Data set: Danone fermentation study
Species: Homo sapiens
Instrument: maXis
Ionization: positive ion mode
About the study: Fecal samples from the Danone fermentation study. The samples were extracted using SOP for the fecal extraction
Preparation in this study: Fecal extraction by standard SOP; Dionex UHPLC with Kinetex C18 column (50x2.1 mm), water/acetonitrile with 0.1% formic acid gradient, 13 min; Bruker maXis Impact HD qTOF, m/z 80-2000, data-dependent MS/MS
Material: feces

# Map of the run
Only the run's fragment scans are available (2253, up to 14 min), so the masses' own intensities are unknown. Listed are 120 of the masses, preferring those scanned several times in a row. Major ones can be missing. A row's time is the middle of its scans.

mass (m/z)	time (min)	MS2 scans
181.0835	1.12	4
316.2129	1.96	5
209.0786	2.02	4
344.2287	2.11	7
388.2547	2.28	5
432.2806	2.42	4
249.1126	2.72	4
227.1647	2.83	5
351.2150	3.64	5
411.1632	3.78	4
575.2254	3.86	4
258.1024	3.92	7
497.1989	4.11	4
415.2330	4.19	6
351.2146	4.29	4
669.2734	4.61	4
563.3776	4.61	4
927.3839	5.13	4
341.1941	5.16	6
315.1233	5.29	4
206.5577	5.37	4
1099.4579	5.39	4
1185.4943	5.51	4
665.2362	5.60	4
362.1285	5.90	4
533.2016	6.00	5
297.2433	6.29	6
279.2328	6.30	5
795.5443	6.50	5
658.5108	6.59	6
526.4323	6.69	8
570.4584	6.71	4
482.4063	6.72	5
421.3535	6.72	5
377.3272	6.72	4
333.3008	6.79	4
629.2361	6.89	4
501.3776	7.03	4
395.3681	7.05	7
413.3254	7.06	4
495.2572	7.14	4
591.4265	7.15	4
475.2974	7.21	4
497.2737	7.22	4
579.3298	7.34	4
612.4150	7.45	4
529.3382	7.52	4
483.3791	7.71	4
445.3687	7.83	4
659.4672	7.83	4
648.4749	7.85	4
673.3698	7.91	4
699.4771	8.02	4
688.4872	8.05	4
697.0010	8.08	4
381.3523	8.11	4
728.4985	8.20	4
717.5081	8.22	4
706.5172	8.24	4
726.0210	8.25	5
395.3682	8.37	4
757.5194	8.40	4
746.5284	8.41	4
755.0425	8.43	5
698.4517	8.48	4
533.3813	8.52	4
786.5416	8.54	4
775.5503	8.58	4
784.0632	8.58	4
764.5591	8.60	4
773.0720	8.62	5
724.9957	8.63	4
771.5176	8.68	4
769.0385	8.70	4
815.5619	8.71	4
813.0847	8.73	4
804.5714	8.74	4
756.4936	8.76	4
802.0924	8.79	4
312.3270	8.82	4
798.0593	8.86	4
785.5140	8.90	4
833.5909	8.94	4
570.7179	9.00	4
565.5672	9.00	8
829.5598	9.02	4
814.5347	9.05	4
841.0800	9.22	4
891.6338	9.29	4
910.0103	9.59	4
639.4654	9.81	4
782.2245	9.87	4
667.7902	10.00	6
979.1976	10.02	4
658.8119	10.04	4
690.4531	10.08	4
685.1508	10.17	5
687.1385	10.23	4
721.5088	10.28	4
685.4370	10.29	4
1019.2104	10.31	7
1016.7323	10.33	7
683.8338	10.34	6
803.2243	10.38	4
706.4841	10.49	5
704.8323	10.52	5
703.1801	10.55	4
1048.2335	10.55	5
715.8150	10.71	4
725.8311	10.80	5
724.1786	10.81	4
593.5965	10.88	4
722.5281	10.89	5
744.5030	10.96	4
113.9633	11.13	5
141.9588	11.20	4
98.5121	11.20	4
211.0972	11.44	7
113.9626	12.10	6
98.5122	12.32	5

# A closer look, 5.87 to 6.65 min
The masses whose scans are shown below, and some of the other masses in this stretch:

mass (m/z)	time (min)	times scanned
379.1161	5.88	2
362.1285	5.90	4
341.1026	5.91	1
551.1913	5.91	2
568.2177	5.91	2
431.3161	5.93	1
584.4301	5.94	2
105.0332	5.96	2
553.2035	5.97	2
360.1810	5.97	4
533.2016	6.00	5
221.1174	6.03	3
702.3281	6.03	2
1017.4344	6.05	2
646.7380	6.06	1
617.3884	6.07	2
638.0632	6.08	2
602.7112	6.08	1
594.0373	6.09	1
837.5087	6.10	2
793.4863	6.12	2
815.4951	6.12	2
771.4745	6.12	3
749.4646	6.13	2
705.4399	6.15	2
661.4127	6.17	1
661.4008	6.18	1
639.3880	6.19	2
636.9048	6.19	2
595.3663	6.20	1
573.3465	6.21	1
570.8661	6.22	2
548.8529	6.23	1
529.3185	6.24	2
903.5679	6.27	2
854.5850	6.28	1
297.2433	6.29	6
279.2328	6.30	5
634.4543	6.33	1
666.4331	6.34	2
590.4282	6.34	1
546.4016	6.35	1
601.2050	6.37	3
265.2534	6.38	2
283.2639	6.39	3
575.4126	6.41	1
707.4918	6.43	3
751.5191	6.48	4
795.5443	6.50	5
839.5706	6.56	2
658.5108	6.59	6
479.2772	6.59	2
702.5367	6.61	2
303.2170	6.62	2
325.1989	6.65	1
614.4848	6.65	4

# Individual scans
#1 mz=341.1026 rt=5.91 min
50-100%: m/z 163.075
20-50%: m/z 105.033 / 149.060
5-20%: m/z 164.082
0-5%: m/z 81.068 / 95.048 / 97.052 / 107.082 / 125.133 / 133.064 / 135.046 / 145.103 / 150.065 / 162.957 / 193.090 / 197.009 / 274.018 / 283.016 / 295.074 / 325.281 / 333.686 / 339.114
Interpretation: The ion is C19H17O6+. (p = 0.98).
Assigned peaks:
- m/z 105.033 C7H5O+
- m/z 149.060 C9H9O2+
- m/z 163.075 C10H11O2+

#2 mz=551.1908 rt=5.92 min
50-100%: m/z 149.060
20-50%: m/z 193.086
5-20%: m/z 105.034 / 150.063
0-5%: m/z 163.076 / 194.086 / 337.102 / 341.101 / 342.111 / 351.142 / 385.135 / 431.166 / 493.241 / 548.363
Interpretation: Ion C30H31O10+, likely [M+H]+ of C30H30O10; structure open. (p = 0.98). Class: Benzene and substituted derivatives.
Assigned peaks:
- m/z 105.034 C7H5O+
- m/z 149.060 C9H9O2+
- m/z 193.086 C11H13O3+
- m/z 341.101 C19H17O6+
Candidates for C30H30O10 [M+H]+, with the chance of each:
- O=C(OCCOCCOC(=O)c1ccccc1C(=O)OCCOCCOC(=O)c1ccccc1)c1ccccc1 (in silico): 0.22
- not listed: 0.78

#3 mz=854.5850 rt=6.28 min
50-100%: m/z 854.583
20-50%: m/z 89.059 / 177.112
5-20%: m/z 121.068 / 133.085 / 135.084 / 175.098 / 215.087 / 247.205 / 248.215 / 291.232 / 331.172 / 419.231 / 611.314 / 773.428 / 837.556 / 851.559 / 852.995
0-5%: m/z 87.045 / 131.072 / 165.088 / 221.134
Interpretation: Best ion formula, uncertain: C43H84NO15+. (p = 0.79).
Assigned peaks:
- m/z 87.045 C4H7O2+
- m/z 89.059 C4H9O2+
- m/z 133.085 C6H13O3+
- m/z 177.112 C8H17O4+
- m/z 247.205 C17H27O+
- m/z 248.215 C17H28O+•
- m/z 291.232 C19H31O2+
- m/z 419.231 C23H33NO6+•
- m/z 611.314 C27H49NO14+•
- m/z 837.556 C43H81O15+ (loss of NH3)
- m/z 854.583 precursor

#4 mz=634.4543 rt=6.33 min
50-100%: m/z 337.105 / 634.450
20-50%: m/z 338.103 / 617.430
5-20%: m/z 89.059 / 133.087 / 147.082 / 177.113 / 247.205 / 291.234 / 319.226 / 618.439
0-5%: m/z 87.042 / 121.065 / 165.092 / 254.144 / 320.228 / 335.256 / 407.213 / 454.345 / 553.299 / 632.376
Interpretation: Best ion formula, uncertain: C33H64NO10+. A better scan would help confirm this.

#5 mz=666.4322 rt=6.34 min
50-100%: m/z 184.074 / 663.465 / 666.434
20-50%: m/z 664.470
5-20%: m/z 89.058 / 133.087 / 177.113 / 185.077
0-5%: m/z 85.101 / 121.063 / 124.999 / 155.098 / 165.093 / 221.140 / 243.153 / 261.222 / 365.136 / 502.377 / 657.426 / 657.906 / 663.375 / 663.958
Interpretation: Likely the lipid PC 25:1;O2 (C33H64NO10P, [M+H]+). A better scan would help confirm this. (p = 0.75).
Assigned peaks:
- m/z 124.999 C2H6O4P+
- m/z 133.087 C6H13O3+
- m/z 177.113 C8H17O4+
- m/z 184.074 C5H15NO4P+
- m/z 666.434 precursor

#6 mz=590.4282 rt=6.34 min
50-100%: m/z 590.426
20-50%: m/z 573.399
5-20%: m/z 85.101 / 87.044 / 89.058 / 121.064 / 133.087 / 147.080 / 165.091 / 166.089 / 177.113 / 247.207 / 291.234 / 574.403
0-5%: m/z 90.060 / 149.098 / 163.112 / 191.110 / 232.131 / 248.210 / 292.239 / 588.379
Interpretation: Ion C31H60NO9+, likely [M+NH4]+ of C31H56O9; structure open. (p = 0.75).
Assigned peaks:
- m/z 85.101 C6H13+
- m/z 87.044 C4H7O2+
- m/z 121.064 C8H9O+
- m/z 147.080 C10H11O+
- m/z 163.112 C11H15O+
- m/z 165.091 C10H13O2+
- m/z 573.399 C31H57O9+ (loss of NH3)
- m/z 590.426 precursor
Candidates for C31H56O9 [M+NH4]+, with the chance of each:
- CCCCCCC(C)(C)c1ccc(OCCOCCOCCOCCOCCOCCOCCOCCO)cc1: 0.19
- CCCCCCCCCc1ccc(OCCOCCOCCOCCOCCOCCOCCOCCO)cc1: 0.18
- not listed: 0.63

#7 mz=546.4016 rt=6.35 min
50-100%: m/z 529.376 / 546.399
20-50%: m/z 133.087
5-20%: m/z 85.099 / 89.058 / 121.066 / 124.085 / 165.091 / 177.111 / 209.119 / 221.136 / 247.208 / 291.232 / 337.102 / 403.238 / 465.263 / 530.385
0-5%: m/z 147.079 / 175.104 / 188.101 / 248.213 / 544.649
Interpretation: Ion C29H56NO8+, likely [M+NH4]+ of C29H52O8; structure open.

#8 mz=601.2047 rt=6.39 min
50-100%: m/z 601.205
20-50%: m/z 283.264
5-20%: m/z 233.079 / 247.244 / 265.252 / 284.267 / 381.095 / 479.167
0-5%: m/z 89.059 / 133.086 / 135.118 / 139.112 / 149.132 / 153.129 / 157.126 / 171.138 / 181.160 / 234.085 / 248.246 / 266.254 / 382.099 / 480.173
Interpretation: Best ion formula, uncertain: C32H34NaO10+. A better scan would help confirm this.

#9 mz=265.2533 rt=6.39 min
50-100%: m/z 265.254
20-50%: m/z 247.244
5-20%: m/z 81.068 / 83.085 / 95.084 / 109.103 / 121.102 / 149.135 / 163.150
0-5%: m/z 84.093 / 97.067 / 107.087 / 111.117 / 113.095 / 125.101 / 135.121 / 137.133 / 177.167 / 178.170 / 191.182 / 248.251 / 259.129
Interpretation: The ion is C18H33O+.

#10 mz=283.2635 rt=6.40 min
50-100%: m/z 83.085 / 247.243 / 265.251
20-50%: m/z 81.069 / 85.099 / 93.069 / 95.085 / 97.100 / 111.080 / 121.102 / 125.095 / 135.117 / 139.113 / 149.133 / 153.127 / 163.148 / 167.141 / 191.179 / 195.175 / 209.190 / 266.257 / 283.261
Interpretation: Ion C18H35O2+, likely [M+H]+ of C18H34O2; structure open. (p = 0.79).
Assigned peaks:
- m/z 81.069 C6H9+
- m/z 83.085 C6H11+
- m/z 93.069 C7H9+
- m/z 95.085 C7H11+
- m/z 97.100 C7H13+
- m/z 111.080 C7H11O+
- m/z 121.102 C9H13+
- m/z 125.095 C8H13O+
- m/z 135.117 C10H15+
- m/z 149.133 C11H17+
- m/z 153.127 C10H17O+
- m/z 195.175 C13H23O+ (loss of C5H12O)
- m/z 209.190 C14H25O+ (loss of C4H10O)
- m/z 265.251 C18H33O+ (loss of H2O)
- m/z 283.261 precursor

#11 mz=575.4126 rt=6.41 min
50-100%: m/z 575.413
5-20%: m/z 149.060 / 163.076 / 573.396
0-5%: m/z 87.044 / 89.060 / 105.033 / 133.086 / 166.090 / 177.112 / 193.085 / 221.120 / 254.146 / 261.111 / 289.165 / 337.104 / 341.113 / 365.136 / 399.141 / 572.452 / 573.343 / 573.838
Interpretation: Best ion formula, uncertain: C29H60NaO9+. Another ion of the same compound would help confirm this.

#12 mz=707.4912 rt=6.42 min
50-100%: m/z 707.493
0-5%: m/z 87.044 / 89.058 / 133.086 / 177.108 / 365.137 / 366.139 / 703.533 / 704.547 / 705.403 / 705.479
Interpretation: Best ion formula, uncertain: C35H72NaO12+. Another ion of the same compound would help confirm this.

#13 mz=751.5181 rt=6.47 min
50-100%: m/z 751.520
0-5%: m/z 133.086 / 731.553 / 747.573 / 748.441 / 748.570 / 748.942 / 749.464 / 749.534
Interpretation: Best ion formula, uncertain: C37H76NaO13+. Another ion of the same compound would help confirm this.

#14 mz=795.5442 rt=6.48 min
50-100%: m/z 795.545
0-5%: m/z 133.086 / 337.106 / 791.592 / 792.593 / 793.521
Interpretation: Best ion formula, uncertain: C39H80NaO14+. Another ion of the same compound would help confirm this.

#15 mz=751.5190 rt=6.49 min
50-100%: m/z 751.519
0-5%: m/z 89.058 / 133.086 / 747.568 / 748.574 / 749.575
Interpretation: Best ion formula, uncertain: C37H76NaO13+. Another ion of the same compound would help confirm this.

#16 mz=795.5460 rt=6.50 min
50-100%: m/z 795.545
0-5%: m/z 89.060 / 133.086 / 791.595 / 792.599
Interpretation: Best ion formula, uncertain: C39H80NaO14+. Another ion of the same compound would help confirm this.

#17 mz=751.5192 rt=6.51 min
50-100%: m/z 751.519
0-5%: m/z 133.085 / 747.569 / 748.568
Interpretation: The ion is C37H76NaO13+. Another ion of the same compound would help confirm this.

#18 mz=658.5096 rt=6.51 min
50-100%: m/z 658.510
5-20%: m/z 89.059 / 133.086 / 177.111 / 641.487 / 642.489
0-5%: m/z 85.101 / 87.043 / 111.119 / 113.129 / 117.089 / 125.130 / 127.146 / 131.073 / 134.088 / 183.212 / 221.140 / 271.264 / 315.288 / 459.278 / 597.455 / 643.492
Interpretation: [M+NH4]+ of C33H68O11; a weak lead is C13-Alcohol-10-ethoxylate, CCCCCCCCCCCCCOCCOCCOCCOCCOCCOCCOCCOCCOCCOCCO or something close to it. (p = 0.52). Class: Organooxygen compounds.
Assigned peaks:
- m/z 85.101 C6H13+
- m/z 87.043 C4H7O2+
- m/z 89.059 C4H9O2+
- m/z 133.086 C6H13O3+
- m/z 177.111 C8H17O4+
- m/z 271.264 C17H35O2+
- m/z 315.288 C19H39O3+
- m/z 459.278 C20H43O11+
- m/z 597.455 C31H65O10+ (loss of C2H7NO)
- m/z 658.510 precursor
Candidates for C33H68O11 [M+NH4]+, with the chance of each:
- C13-Alcohol-10-ethoxylate, CCCCCCCCCCCCCOCCOCCOCCOCCOCCOCCOCCOCCOCCOCCO: 0.40
- CC(C)CCCCCCCCCCOCCOCCOCCOCCOCCOCCOCCOCCOCCOCCO: 0.07
- not listed: 0.53

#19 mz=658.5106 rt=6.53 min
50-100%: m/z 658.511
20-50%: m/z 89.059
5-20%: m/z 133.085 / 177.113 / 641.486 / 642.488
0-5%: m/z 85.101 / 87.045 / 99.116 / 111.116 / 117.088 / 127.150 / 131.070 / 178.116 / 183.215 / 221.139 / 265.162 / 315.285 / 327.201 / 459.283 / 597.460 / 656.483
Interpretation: [M+NH4]+ of C33H68O11; a weak lead is C13-Alcohol-10-ethoxylate, CCCCCCCCCCCCCOCCOCCOCCOCCOCCOCCOCCOCCOCCOCCO or something close to it. (p = 0.52). Class: Organooxygen compounds.
Assigned peaks:
- m/z 85.101 C6H13+
- m/z 87.045 C4H7O2+
- m/z 89.059 C4H9O2+
- m/z 99.116 C7H15+
- m/z 111.116 C8H15+
- m/z 131.070 C6H11O3+
- m/z 133.085 C6H13O3+
- m/z 177.113 C8H17O4+
- m/z 221.139 C10H21O5+
- m/z 327.201 C14H31O8+
- m/z 641.486 C33H69O11+ (loss of NH3)
- m/z 658.511 precursor
Candidates for C33H68O11 [M+NH4]+, with the chance of each:
- C13-Alcohol-10-ethoxylate, CCCCCCCCCCCCCOCCOCCOCCOCCOCCOCCOCCOCCOCCOCCO: 0.40
- CC(C)CCCCCCCCCCOCCOCCOCCOCCOCCOCCOCCOCCOCCOCCO: 0.07
- not listed: 0.53

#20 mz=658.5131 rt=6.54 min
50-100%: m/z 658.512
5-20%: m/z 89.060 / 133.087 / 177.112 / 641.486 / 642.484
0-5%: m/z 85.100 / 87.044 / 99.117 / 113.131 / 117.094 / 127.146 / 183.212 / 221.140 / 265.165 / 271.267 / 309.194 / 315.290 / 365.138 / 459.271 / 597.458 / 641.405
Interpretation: [M+NH4]+ of C33H68O11; a weak lead is C13-Alcohol-10-ethoxylate, CCCCCCCCCCCCCOCCOCCOCCOCCOCCOCCOCCOCCOCCOCCO or something close to it. (p = 0.52). Class: Organooxygen compounds.
Assigned peaks:
- m/z 85.100 C6H13+
- m/z 87.044 C4H7O2+
- m/z 89.060 C4H9O2+
- m/z 99.117 C7H15+
- m/z 177.112 C8H17O4+
- m/z 221.140 C13H19NO2+•
- m/z 265.165 C12H25O6+
- m/z 315.290 C19H39O3+
- m/z 597.458 C31H65O10+ (loss of C2H7NO)
- m/z 641.486 C33H69O11+ (loss of NH3)
- m/z 658.512 precursor
Candidates for C33H68O11 [M+NH4]+, with the chance of each:
- C13-Alcohol-10-ethoxylate, CCCCCCCCCCCCCOCCOCCOCCOCCOCCOCCOCCOCCOCCOCCO: 0.40
- CC(C)CCCCCCCCCCOCCOCCOCCOCCOCCOCCOCCOCCOCCOCCO: 0.07
- not listed: 0.53

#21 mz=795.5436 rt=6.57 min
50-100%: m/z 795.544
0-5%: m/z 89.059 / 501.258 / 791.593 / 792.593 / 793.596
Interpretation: Best ion formula, uncertain: C39H80NaO14+. Another ion of the same compound would help confirm this.

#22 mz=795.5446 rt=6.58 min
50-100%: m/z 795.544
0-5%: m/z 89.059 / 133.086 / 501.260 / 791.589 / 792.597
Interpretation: Best ion formula, uncertain: C39H80NaO14+. Another ion of the same compound would help confirm this.

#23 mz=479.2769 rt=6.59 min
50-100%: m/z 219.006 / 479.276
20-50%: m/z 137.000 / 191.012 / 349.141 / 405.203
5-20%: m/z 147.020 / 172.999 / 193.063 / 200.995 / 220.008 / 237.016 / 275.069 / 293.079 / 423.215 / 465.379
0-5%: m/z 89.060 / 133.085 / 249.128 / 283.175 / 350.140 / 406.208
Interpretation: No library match. Formula candidates: C23H44O8P+, score 0.66. Top candidate: [M+H]+ of C23H43O8P. Assuming C23H44O8P+: assigned ions: 423.215 C19H36O8P+, 405.203 C19H34O7P+, 349.141 C15H26O7P+, 293.079 C11H18O7P+, 249.128 C18H17O+, 237.016 C7H10O7P+, 219.006 C7H8O6P+, 200.995 C7H6O5P+, 193.063 C7H14O4P+, 172.999 C6H6O4P+, 147.020 C5H8O3P+, 137.000 C3H6O4P+, 133.085 C6H13O3+, 89.060 C4H9O2+. Neutral losses: C4H8 to 423.215.

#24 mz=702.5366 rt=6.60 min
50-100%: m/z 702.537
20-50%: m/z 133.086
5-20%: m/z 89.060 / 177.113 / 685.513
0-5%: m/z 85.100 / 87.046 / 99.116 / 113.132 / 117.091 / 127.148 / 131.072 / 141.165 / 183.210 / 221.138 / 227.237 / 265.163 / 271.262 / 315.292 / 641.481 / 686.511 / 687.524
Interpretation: [M+NH4]+ of C35H72O12; a weak lead is CCCCCCCCCCCCCOCCOCCOCCOCCOCCOCCOCCOCCOCCOCCOCCO or something close to it. (p = 0.52). Class: Organooxygen compounds.
Assigned peaks:
- m/z 89.060 C4H9O2+
- m/z 99.116 C7H15+
- m/z 113.132 C8H17+
- m/z 117.091 C6H13O2+
- m/z 127.148 C9H19+
- m/z 133.086 C6H13O3+
- m/z 177.113 C8H17O4+
- m/z 183.210 C13H27+
- m/z 221.138 C10H21O5+
- m/z 227.237 C15H31O+
- m/z 265.163 C12H25O6+
- m/z 271.262 C17H35O2+
- m/z 315.292 C22H37N+•
- m/z 641.481 C33H69O11+ (loss of C2H7NO)
- m/z 702.537 precursor
Candidates for C35H72O12 [M+NH4]+, with the chance of each:
- CCCCCCCCCCCCCOCCOCCOCCOCCOCCOCCOCCOCCOCCOCCOCCO: 0.41
- CC(C)CCCCCCCCCCOCCOCCOCCOCCOCCOCCOCCOCCOCCOCCOCCO: 0.07
- not listed: 0.52

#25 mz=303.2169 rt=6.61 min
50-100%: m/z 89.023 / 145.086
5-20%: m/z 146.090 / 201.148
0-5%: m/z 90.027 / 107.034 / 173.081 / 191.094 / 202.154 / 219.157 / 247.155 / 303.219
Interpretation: [M+H]+ of C16H30O5, probably dibutyl 2-butoxybutanedioate, CCCCOC(=O)CC(OCCCC)C(=O)OCCCC. (p = 0.72).
Assigned peaks:
- m/z 89.023 C3H5O3+
- m/z 145.086 C7H13O3+
- m/z 201.148 C11H21O3+
- m/z 303.219 precursor
Candidates for C16H30O5 [M+H]+, with the chance of each:
- dibutyl 2-butoxybutanedioate, CCCCOC(=O)CC(OCCCC)C(=O)OCCCC: 0.72
- bis(2-methylpropyl) 2-(2-methylpropoxy)butanedioate, CC(C)COC(=O)CC(OCC(C)C)C(=O)OCC(C)C: 0.03
- not listed: 0.25

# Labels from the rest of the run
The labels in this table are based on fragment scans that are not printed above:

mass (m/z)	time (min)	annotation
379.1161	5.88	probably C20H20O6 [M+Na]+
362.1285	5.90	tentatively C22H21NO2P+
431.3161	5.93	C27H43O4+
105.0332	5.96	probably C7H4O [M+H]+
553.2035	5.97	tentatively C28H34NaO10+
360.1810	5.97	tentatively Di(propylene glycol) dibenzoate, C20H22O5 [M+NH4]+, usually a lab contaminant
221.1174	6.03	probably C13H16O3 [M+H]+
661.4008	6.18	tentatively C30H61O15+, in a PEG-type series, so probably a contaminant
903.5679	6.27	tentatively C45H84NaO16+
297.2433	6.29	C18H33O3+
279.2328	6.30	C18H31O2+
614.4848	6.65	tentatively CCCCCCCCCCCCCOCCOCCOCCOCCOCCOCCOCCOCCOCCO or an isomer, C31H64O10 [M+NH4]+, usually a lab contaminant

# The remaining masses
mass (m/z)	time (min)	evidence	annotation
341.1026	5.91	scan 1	C19H17O6+
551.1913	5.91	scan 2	probably C30H30O10 [M+H]+
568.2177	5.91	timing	probably [M+NH4]+ of the molecule that gives 551.1913 (C30H30O10)
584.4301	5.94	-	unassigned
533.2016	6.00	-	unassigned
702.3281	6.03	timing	probably [2M+NH4]+ of the molecule that gives 360.1810 (tentatively Di(propylene glycol) dibenzoate), usually a lab contaminant
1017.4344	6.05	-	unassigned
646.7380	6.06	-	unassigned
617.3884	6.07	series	probably a PEG-type polymer or detergent, one of a series 44.026 Da apart in neutral mass
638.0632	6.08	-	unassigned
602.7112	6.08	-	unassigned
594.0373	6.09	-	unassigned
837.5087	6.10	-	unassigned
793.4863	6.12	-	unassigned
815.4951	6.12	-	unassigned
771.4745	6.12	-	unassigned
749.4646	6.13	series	probably a PEG-type polymer or detergent, one of a series 44.026 Da apart in neutral mass
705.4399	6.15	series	probably a PEG-type polymer or detergent, one of a series 44.026 Da apart in neutral mass
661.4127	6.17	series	probably a PEG-type polymer or detergent, one of a series 44.026 Da apart in neutral mass
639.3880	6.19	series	probably a PEG-type polymer or detergent, one of a series 44.026 Da apart in neutral mass
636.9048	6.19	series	probably a PEG-type polymer or detergent, one of a series 44.026 Da apart in neutral mass
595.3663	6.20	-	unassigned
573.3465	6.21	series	probably a PEG-type polymer or detergent, one of a series 44.026 Da apart in neutral mass
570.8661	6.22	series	probably a PEG-type polymer or detergent, one of a series 44.026 Da apart in neutral mass
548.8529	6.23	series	probably a PEG-type polymer or detergent, one of a series 44.026 Da apart in neutral mass
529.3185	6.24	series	probably a PEG-type polymer or detergent, one of a series 44.026 Da apart in neutral mass
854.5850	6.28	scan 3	tentatively C43H84NO15+
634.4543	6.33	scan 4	tentatively C33H64NO10+
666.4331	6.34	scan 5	likely PC 25:1;O2, C33H64NO10P [M+H]+
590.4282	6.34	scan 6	probably C31H56O9 [M+NH4]+
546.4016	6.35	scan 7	probably C29H52O8 [M+NH4]+
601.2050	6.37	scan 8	tentatively C32H34NaO10+
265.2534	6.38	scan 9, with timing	probably [M+H-H2O]+ of the molecule that gives 283.2639 (C18H34O2)
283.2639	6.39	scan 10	probably C18H34O2 [M+H]+
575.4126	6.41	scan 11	tentatively C29H60NaO9+
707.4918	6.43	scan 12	tentatively C35H72NaO12+
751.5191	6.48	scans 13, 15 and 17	tentatively C37H76NaO13+
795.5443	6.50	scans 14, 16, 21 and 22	tentatively C39H80NaO14+
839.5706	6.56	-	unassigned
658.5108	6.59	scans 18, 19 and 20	tentatively C13-Alcohol-10-ethoxylate or an isomer, C33H68O11 [M+NH4]+, usually a lab contaminant
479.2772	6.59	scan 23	unassigned
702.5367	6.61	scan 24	tentatively CCCCCCCCCCCCCOCCOCCOCCOCCOCCOCCOCCOCCOCCOCCOCCO or an isomer, C35H72O12 [M+NH4]+, usually a lab contaminant
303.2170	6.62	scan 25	likely dibutyl 2-butoxybutanedioate, C16H30O5 [M+H]+, usually a lab contaminant
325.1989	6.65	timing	probably [M+Na]+ of the molecule that gives 303.2170 (likely dibutyl 2-butoxybutanedioate), usually a lab contaminant

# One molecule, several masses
- At 5.91 min, 2 masses probably come from one molecule, C30H30O10: 551.1913 [M+H]+ and 568.2177 [M+NH4]+.
- At 5.97 min, 2 masses probably come from one molecule, tentatively Di(propylene glycol) dibenzoate (C20H22O5), usually a lab contaminant: 360.1810 [M+NH4]+ and 702.3281 [2M+NH4]+.
- At 6.39 min, 2 masses probably come from one molecule, C18H34O2: 283.2639 [M+H]+ and 265.2534 [M+H-H2O]+.
- At 6.62 min, 2 masses probably come from one molecule, likely dibutyl 2-butoxybutanedioate (C16H30O5), usually a lab contaminant: 303.2170 [M+H]+ and 325.1989 [M+Na]+.